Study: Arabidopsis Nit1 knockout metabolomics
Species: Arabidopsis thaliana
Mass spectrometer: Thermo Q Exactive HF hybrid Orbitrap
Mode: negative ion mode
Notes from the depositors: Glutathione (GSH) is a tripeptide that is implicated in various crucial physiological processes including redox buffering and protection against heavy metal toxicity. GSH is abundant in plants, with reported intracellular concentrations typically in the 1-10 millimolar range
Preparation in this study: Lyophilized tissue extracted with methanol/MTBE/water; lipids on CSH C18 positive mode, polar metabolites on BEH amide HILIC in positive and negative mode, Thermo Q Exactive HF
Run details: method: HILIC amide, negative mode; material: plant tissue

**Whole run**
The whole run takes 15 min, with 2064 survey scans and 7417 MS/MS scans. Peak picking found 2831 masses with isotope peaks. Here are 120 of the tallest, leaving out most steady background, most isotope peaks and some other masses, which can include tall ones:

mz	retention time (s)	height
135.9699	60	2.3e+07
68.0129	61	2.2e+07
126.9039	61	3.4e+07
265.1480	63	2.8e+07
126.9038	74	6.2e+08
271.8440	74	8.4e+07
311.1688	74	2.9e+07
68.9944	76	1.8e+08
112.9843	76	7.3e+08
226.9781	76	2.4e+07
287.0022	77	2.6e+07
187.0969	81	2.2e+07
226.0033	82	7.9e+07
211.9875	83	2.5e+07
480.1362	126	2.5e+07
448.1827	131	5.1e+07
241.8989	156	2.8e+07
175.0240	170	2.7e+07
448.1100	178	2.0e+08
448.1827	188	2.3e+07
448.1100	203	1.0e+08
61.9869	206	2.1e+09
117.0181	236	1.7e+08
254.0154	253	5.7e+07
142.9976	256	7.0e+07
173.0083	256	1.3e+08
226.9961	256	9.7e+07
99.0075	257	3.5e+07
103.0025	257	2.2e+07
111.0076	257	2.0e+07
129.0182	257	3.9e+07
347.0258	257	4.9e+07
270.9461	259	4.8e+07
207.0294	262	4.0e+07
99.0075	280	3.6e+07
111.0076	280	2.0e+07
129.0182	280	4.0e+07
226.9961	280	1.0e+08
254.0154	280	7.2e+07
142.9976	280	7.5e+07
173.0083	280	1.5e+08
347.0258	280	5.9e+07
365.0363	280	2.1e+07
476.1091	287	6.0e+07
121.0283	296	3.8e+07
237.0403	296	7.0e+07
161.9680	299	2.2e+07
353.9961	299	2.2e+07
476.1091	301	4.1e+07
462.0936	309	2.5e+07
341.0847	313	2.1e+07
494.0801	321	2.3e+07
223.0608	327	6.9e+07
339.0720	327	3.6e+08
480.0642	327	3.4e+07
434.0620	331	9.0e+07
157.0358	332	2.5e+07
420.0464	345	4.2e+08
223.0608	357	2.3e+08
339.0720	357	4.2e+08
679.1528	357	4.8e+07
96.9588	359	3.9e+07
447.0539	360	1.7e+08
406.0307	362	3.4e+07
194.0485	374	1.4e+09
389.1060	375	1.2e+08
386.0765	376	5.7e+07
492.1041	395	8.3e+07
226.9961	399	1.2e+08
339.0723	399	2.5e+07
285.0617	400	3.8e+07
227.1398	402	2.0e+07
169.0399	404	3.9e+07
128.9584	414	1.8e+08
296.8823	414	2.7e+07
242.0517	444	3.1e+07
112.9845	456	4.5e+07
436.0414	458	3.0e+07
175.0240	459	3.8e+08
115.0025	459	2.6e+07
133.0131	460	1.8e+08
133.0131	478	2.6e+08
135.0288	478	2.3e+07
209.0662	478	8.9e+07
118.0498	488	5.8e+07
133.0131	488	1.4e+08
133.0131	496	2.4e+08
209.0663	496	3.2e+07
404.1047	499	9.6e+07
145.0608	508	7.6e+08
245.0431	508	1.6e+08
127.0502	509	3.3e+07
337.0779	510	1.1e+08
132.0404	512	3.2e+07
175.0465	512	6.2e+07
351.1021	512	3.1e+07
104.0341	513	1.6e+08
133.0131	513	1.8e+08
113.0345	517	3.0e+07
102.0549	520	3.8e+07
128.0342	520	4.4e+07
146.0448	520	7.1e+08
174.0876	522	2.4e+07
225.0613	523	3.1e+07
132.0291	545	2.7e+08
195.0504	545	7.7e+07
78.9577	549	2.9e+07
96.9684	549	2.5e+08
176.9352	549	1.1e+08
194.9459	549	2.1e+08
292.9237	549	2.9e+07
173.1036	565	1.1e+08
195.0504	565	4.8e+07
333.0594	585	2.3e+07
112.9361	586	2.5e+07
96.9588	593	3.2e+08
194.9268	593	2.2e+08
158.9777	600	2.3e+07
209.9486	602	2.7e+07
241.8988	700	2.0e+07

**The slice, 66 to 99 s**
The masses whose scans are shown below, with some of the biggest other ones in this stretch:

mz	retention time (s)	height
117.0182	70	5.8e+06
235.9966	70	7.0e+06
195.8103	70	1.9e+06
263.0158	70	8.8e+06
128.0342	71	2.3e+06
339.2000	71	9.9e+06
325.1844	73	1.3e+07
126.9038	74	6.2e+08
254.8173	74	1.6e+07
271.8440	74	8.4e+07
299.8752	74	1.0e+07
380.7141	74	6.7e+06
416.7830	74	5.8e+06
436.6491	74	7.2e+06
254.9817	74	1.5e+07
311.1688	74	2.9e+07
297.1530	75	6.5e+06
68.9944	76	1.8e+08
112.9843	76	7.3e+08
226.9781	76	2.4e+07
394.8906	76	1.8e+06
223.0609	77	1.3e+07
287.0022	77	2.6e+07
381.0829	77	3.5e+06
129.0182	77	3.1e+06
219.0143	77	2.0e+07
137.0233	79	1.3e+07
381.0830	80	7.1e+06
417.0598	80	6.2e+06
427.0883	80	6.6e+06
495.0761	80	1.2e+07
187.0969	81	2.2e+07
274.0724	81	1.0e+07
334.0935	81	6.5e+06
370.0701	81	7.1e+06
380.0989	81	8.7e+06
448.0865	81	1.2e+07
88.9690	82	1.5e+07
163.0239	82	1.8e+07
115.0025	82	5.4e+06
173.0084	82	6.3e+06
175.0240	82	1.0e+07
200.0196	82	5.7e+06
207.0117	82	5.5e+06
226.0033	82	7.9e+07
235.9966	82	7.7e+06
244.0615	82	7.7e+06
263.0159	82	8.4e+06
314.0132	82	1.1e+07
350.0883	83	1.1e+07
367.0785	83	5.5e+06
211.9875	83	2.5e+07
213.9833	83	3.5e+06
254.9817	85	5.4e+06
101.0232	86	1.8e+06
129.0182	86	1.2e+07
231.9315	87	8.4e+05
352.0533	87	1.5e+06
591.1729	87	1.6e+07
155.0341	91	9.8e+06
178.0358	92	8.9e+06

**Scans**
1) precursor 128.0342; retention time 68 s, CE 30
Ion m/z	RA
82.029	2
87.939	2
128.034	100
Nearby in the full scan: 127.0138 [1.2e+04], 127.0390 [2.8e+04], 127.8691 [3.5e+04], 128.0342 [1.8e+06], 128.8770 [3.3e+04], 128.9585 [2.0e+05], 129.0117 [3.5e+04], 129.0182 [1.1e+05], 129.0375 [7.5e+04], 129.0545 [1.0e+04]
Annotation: The ion is C5H6NO3-. This scan alone may not settle the call.
Peaks: m/z 82.029 C4H4NO- loss of CH2O2 | m/z 128.034 precursor

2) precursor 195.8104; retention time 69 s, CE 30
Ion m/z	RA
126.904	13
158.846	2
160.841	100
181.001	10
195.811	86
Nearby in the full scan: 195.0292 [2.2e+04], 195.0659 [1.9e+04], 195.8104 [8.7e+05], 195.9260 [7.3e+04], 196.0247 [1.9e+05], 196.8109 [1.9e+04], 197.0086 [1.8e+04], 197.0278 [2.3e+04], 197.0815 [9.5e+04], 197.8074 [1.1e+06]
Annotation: Reads as inorganic or metal-containing ion.

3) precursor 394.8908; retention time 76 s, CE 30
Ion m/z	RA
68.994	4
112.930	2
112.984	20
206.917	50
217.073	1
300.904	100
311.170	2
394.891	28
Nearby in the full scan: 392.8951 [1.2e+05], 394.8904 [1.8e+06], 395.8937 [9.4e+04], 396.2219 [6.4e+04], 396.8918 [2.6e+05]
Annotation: Reads as inorganic or metal-containing ion.

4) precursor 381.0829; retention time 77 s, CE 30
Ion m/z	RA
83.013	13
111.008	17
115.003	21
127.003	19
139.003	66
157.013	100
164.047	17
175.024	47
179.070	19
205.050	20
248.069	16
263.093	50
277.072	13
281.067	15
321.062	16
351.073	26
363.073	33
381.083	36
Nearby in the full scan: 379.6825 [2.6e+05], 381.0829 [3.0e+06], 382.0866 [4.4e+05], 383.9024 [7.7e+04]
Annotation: The ion is C17H17O10-.
Peaks: m/z 83.013 C4H3O2- | m/z 111.008 C5H3O3- | m/z 115.003 C4H3O4- | m/z 127.003 C5H3O4- | m/z 157.013 C6H5O5- | m/z 175.024 C6H7O6- | m/z 179.070 C10H11O3- | m/z 205.050 C11H9O4- | m/z 381.083 precursor

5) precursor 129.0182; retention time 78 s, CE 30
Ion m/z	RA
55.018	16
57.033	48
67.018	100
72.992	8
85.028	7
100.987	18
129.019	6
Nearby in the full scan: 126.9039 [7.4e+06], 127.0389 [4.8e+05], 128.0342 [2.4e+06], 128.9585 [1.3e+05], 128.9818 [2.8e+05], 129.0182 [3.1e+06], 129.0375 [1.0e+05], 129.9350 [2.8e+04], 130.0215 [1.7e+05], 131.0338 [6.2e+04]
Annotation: The ion is C5H5O4-.
Peaks: m/z 55.018 C3H3O- loss of C2H2O3 | m/z 57.033 C3H5O- loss of C2O3 | m/z 67.018 C4H3O- loss of CH2O3 | m/z 72.992 C2HO3- loss of C3H4O | m/z 85.028 C4H5O2- loss of CO2 | m/z 100.987 C3HO4- loss of C2H4 | m/z 129.019 precursor

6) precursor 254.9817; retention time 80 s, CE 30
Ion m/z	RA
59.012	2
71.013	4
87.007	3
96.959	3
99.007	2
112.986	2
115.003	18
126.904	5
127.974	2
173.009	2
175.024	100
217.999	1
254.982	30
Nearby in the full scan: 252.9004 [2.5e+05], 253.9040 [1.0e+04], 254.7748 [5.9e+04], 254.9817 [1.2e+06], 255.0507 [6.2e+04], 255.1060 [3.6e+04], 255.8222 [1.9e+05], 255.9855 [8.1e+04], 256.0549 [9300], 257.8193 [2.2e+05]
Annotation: C6H7O9S-; most likely C6H8O9S as [M-H]-. No structure assigned.
Peaks: m/z 71.013 C3H3O2- | m/z 115.003 C4H3O4- | m/z 175.024 C6H7O6- loss of SO3 | m/z 254.982 precursor
Possible structures for C6H8O9S [M-H]- (probability): ascorbic acid 2-sulfate, O=C1OC(C(O)CO)C(O)=C1OS(=O)(=O)O (0.26) | Ascorbic acid 3-sulfate, O=C1OC(C(O)CO)C(OS(=O)(=O)O)=C1O (0.08) | other (0.66)

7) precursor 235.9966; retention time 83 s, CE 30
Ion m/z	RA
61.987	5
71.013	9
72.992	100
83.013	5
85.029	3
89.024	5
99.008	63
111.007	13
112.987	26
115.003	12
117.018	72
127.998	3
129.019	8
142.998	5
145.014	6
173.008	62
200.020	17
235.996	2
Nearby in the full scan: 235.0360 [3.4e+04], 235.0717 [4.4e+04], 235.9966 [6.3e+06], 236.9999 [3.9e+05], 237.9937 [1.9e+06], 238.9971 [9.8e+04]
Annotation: Tentative composition C7H7ClNO6-.
Peaks: m/z 71.013 C3H3O2- | m/z 72.992 C2HO3- | m/z 83.013 C4H3O2- | m/z 89.024 C3H5O3- | m/z 99.008 C4H3O3- | m/z 111.007 C5H3O3- | m/z 112.987 C4HO4- | m/z 115.003 C4H3O4- | m/z 117.018 C4H5O4- | m/z 129.019 C5H5O4- | m/z 142.998 C5H3O5- loss of C2H4ClNO | m/z 145.014 C5H5O5- loss of C2H2ClNO | m/z 173.008 C6H5O6- loss of CH2ClN | m/z 200.020 C7H6NO6- loss of HCl | m/z 235.996 precursor

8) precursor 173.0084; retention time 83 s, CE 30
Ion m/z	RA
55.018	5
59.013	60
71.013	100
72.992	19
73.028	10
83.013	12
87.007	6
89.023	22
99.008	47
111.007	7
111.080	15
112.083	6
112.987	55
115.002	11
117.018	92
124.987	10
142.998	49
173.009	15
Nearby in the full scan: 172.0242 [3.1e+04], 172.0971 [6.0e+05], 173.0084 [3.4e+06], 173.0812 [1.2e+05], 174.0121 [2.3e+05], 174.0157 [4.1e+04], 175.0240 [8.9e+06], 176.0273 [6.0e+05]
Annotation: Tentative: Dehydroascorbic acid (C6H6O6, [M-H]-), O=C1OC(C(O)CO)C(=O)C1=O, or a close isomer.
Peaks: m/z 55.018 C3H3O- | m/z 59.013 C2H3O2- | m/z 71.013 C3H3O2- | m/z 72.992 C2HO3- | m/z 73.028 C3H5O2- loss of C3O4 | m/z 83.013 C4H3O2- loss of C2H2O4 | m/z 87.007 C3H3O3- loss of C3H2O3 | m/z 99.008 C4H3O3- loss of C2H2O3 | m/z 111.007 C5H3O3- loss of CH2O3 | m/z 112.987 C4HO4- loss of C2H4O2 | m/z 115.002 C4H3O4- loss of C2H2O2 | m/z 142.998 C5H3O5- loss of CH2O | m/z 173.009 precursor

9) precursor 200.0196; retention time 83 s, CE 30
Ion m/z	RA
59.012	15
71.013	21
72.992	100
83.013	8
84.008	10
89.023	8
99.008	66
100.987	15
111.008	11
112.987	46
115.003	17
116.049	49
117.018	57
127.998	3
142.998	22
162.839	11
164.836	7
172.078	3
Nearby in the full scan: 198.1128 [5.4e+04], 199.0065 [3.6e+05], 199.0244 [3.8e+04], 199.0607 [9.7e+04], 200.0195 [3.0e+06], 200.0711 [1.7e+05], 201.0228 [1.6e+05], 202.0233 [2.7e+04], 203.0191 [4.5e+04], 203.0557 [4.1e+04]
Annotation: Elutes with scan 7, and together they fit one molecule, C7H7NO6, as [M+Cl]- there and [M-H]- here. That would make the ion C7H6NO6-.
Peaks: m/z 59.012 C2H3O2- | m/z 71.013 C3H3O2- | m/z 72.992 C2HO3- | m/z 83.013 C4H3O2- | m/z 84.008 C3H2NO2- | m/z 99.008 C4H3O3- | m/z 100.987 C3HO4- loss of C4H5NO2 | m/z 111.008 C5H3O3- loss of C2H3NO3 | m/z 112.987 C4HO4- loss of C3H5NO2 | m/z 115.003 C4H3O4- loss of C3H3NO2 | m/z 117.018 C4H5O4- loss of C3HNO2 | m/z 142.998 C5H3O5- loss of C2H3NO

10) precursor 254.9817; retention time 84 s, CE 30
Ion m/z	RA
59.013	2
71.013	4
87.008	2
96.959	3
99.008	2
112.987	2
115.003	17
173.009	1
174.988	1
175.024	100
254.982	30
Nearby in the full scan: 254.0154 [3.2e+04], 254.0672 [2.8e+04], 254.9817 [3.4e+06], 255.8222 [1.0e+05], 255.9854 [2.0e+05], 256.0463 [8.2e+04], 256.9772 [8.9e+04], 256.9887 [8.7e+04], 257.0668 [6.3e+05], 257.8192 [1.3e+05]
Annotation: C6H7O9S-; most likely C6H8O9S as [M-H]-. No structure assigned.
Peaks: m/z 71.013 C3H3O2- | m/z 115.003 C4H3O4- | m/z 175.024 C6H7O6- loss of SO3 | m/z 254.982 precursor
Possible structures for C6H8O9S [M-H]- (probability): ascorbic acid 2-sulfate, O=C1OC(C(O)CO)C(O)=C1OS(=O)(=O)O (0.26) | Ascorbic acid 3-sulfate, O=C1OC(C(O)CO)C(OS(=O)(=O)O)=C1O (0.08) | other (0.66)

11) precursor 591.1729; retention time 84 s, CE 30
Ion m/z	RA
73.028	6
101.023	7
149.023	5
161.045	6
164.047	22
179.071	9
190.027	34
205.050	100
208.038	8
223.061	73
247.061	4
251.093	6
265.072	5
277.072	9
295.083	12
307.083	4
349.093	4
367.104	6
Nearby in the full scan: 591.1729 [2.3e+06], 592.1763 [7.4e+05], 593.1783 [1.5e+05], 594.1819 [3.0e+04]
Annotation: [M-H]- of C28H32O14; probably Disinapoyl Hexoside, COc1cc(C=CC(=O)OC2OC(CO)C(O)C(O)C2OC(=O)C=Cc2cc(OC)c(O)c(OC)c2)cc(OC)c1O or a near isomer.
Peaks: m/z 73.028 C3H5O2- | m/z 101.023 C4H5O3- | m/z 149.023 C8H5O3- | m/z 161.045 C6H9O5- | m/z 179.071 C10H11O3- | m/z 205.050 C11H9O4- | m/z 223.061 C11H11O5- | m/z 349.093 C10H21O13-
Possible structures for C28H32O14 [M-H]- (probability): Disinapoyl Hexoside, COc1cc(C=CC(=O)OC2OC(CO)C(O)C(O)C2OC(=O)C=Cc2cc(OC)c(O)c(OC)c2)cc(OC)c1O (0.26) | other (0.74)

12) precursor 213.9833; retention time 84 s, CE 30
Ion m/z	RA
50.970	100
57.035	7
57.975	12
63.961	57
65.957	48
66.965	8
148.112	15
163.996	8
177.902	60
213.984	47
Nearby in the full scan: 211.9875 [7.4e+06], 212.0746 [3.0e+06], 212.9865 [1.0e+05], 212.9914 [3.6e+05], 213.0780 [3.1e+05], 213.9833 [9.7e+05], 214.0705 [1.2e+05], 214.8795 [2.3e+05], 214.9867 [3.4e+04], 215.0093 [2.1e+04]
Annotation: Reads as inorganic or metal-containing ion.

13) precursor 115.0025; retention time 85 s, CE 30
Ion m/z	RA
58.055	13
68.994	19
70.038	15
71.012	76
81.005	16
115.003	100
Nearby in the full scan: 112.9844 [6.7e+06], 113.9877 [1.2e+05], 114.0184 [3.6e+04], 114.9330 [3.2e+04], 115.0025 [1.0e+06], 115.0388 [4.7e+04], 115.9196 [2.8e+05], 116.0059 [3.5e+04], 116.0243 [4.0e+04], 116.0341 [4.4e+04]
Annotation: Precursor loses CO2 to 71.012. Small ions: 71.012 C3H3O2-. Formula: undetermined. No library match.

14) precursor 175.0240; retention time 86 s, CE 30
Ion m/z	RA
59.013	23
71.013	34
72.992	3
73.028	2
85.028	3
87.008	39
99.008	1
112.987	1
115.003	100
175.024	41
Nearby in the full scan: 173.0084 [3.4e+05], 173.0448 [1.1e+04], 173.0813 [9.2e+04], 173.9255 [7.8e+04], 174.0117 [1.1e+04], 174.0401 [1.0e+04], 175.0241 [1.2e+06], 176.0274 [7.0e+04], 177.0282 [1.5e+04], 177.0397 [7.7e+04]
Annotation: Putatively Ascorbic acid (C6H8O6, [M-H]-): OC1=C(O)C(C(O)CO)OC1=O The isomer OCC(O)c1oc(O)c(O)c1O fits about as well. Class: Organoheterocyclic compounds / Dihydrofurans.
Peaks: m/z 59.013 C2H3O2- | m/z 71.013 C3H3O2- | m/z 72.992 C2HO3- | m/z 73.028 C3H5O2- | m/z 85.028 C4H5O2- loss of C2H2O4 | m/z 87.008 C3H3O3- loss of C3H4O3 | m/z 99.008 C4H3O3- loss of C2H4O3 | m/z 112.987 C4HO4- loss of C2H6O2 | m/z 115.003 C4H3O4- loss of C2H4O2 | m/z 175.024 precursor

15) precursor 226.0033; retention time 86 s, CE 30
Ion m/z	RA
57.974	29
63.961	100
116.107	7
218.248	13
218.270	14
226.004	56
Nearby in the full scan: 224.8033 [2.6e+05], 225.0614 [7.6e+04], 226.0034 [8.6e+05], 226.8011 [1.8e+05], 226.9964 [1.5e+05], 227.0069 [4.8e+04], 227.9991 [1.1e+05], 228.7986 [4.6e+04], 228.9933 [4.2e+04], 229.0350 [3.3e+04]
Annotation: Reads as inorganic or metal-containing ion.

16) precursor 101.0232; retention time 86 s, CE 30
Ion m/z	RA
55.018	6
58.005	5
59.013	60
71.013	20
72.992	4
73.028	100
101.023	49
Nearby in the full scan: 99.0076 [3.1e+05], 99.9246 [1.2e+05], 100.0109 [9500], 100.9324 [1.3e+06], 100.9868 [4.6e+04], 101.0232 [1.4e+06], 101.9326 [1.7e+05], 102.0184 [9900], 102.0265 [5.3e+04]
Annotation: The ion is C4H5O3-.
Peaks: m/z 55.018 C3H3O- loss of CH2O2 | m/z 59.013 C2H3O2- loss of C2H2O | m/z 71.013 C3H3O2- loss of CH2O | m/z 72.992 C2HO3- loss of C2H4 | m/z 73.028 C3H5O2- loss of CO | m/z 101.023 precursor

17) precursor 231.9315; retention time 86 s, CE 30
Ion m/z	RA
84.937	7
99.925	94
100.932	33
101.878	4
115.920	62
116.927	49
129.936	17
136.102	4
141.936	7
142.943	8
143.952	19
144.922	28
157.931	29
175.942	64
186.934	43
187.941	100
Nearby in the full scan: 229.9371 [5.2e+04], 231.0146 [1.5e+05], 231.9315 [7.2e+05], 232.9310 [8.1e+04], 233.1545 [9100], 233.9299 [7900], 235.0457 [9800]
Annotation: Reads as inorganic or metal-containing ion.

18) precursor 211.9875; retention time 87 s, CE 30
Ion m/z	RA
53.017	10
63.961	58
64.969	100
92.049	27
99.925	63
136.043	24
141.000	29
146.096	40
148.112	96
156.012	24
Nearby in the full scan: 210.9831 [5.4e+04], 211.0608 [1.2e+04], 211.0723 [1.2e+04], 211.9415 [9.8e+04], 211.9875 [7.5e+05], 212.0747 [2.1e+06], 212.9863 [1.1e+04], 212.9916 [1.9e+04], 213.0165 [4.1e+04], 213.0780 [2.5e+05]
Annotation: Formula: undetermined. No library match. The spectrum may be mixed.

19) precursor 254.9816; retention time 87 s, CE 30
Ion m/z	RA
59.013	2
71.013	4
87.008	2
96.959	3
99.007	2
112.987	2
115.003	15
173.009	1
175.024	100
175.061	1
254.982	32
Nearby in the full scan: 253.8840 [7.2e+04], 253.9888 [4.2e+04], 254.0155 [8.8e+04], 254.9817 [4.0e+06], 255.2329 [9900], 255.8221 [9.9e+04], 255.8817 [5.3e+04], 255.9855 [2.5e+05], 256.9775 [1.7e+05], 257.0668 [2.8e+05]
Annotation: C6H7O9S-; most likely C6H8O9S as [M-H]-. No structure assigned.
Peaks: m/z 71.013 C3H3O2- | m/z 115.003 C4H3O4- | m/z 175.024 C6H7O6- loss of SO3 | m/z 254.982 precursor
Possible structures for C6H8O9S [M-H]- (probability): ascorbic acid 2-sulfate, O=C1OC(C(O)CO)C(O)=C1OS(=O)(=O)O (0.26) | Ascorbic acid 3-sulfate, O=C1OC(C(O)CO)C(OS(=O)(=O)O)=C1O (0.08) | other (0.66)

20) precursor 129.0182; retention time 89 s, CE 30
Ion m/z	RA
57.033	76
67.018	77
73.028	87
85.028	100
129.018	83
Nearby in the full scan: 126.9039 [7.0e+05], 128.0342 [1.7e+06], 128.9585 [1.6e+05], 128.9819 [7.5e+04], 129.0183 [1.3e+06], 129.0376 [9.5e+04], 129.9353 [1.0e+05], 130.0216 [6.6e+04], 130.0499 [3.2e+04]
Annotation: The ion is C5H5O4-. This scan alone may not settle the call.
Peaks: m/z 57.033 C3H5O- loss of C2O3 | m/z 67.018 C4H3O- loss of CH2O3 | m/z 73.028 C3H5O2- loss of C2O2 | m/z 85.028 C4H5O2- loss of CO2 | m/z 129.018 precursor

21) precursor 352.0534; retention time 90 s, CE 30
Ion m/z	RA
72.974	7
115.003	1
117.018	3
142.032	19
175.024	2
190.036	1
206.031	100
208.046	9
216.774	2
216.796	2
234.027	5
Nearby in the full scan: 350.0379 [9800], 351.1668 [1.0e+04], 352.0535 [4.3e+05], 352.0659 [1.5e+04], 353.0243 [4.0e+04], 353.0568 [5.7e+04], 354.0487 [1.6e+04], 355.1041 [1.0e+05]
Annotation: Tentative formulas, best first: C14H15N3O4PS- 0.09. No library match.

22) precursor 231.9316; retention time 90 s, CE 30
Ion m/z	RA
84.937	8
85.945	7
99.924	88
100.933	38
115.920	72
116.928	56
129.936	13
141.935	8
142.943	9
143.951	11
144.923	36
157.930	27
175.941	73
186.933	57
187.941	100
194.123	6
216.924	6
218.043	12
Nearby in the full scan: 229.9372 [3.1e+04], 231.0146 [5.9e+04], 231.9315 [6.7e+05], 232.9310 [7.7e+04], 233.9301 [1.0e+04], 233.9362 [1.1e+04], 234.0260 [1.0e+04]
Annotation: Reads as inorganic or metal-containing ion.

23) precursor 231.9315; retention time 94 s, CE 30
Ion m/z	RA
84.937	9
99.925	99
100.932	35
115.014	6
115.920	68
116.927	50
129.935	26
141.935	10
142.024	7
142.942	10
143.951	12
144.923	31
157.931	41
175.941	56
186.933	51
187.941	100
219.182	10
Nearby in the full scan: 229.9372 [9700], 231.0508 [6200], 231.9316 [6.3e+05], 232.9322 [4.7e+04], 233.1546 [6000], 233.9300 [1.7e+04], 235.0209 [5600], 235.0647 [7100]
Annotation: Reads as inorganic or metal-containing ion.

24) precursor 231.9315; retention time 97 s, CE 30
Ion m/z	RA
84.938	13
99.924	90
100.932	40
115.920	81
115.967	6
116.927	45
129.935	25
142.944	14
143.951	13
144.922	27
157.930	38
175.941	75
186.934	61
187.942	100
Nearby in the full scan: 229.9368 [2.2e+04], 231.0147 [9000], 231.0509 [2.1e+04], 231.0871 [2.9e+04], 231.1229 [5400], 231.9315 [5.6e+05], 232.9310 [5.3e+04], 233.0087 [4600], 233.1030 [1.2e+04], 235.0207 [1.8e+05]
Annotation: Reads as inorganic or metal-containing ion.

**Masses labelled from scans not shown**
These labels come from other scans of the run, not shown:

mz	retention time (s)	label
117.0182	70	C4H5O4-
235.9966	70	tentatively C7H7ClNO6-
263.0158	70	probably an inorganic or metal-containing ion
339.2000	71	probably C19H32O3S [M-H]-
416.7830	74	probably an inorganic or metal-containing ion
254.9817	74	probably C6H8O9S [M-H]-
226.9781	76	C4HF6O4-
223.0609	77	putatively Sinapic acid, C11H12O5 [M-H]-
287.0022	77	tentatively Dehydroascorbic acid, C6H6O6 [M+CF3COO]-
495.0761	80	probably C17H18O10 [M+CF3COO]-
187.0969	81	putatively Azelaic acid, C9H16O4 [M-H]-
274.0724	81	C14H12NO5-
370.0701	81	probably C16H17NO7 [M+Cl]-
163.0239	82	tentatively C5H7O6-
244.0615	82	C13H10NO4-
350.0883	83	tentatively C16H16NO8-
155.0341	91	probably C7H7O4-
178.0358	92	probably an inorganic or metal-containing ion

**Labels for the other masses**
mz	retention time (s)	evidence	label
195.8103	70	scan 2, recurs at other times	probably an inorganic or metal-containing ion (perhaps background, or a peak's tail)
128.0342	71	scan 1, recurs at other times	probably C5H6NO3- (perhaps background, or a peak's tail)
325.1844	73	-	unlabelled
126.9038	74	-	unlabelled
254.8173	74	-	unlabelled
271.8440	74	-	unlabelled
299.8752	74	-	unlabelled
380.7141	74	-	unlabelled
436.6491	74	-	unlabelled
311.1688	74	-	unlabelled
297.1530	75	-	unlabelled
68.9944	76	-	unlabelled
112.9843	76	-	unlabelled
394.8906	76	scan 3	probably an inorganic or metal-containing ion
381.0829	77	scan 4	C17H17O10-
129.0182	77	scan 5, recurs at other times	C5H5O4- (perhaps background, or a peak's tail)
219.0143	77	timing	probably [M+HCOO]- of the molecule that gives 287.0022 (tentatively Dehydroascorbic acid)
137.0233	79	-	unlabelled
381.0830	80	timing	probably [M-H]- of the molecule that gives 495.0761 (C17H18O10)
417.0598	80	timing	probably [M+Cl]- of the molecule that gives 495.0761 (C17H18O10)
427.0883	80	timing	probably [M+HCOO]- of the molecule that gives 495.0761 (C17H18O10)
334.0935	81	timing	probably [M-H]- of the molecule that gives 370.0701 (C16H17NO7)
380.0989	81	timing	probably [M+HCOO]- of the molecule that gives 370.0701 (C16H17NO7)
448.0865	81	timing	probably [M+CF3COO]- of the molecule that gives 370.0701 (C16H17NO7)
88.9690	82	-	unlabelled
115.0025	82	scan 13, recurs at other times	unlabelled (perhaps background, or a peak's tail)
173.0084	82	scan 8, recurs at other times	tentatively Dehydroascorbic acid or an isomer, C6H6O6 [M-H]- (perhaps background, or a peak's tail)
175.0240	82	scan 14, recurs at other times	putatively Ascorbic acid or an isomer, C6H8O6 [M-H]- (perhaps background, or a peak's tail)
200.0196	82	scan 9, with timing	probably [M-H]- of the molecule that gives 235.9966 (tentatively C7H7NO6)
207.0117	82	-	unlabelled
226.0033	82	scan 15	probably an inorganic or metal-containing ion
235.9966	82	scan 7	tentatively C7H7ClNO6-, which with 200.0196, 263.0159 and 314.0132 fits [M+Cl]- of C7H7NO6
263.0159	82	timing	probably [M+NO3]- of the molecule that gives 235.9966 (tentatively C7H7NO6)
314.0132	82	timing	probably [M+CF3COO]- of the molecule that gives 235.9966 (tentatively C7H7NO6)
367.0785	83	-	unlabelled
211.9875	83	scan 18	unlabelled
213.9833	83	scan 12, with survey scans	probably an isotope peak of 211.9875
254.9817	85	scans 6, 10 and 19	probably C6H8O9S [M-H]-
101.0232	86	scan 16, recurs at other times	C4H5O3- (perhaps background, or a peak's tail)
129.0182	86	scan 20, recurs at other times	probably C5H5O4- (perhaps background, or a peak's tail)
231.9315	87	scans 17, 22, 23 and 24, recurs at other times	probably an inorganic or metal-containing ion (perhaps background, or a peak's tail)
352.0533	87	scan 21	unlabelled
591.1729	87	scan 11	likely Disinapoyl Hexoside or an isomer, C28H32O14 [M-H]-

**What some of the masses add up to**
- At 77 s, 2 masses probably come from one molecule, tentatively Dehydroascorbic acid (C6H6O6): 287.0022 [M+CF3COO]- and 219.0143 [M+HCOO]-.
- At 80 s, 4 masses probably come from one molecule, C17H18O10: 495.0761 [M+CF3COO]-, 381.0830 [M-H]-, 427.0883 [M+HCOO]- and 417.0598 [M+Cl]-.
- At 81 s, 4 masses probably come from one molecule, C16H17NO7: 370.0701 [M+Cl]-, 334.0935 [M-H]-, 380.0989 [M+HCOO]- and 448.0865 [M+CF3COO]-.
- At 82 s, 4 masses probably come from one molecule, C7H7NO6: 235.9966 [M+Cl]-, 200.0196 [M-H]-, 263.0159 [M+NO3]- and 314.0132 [M+CF3COO]-.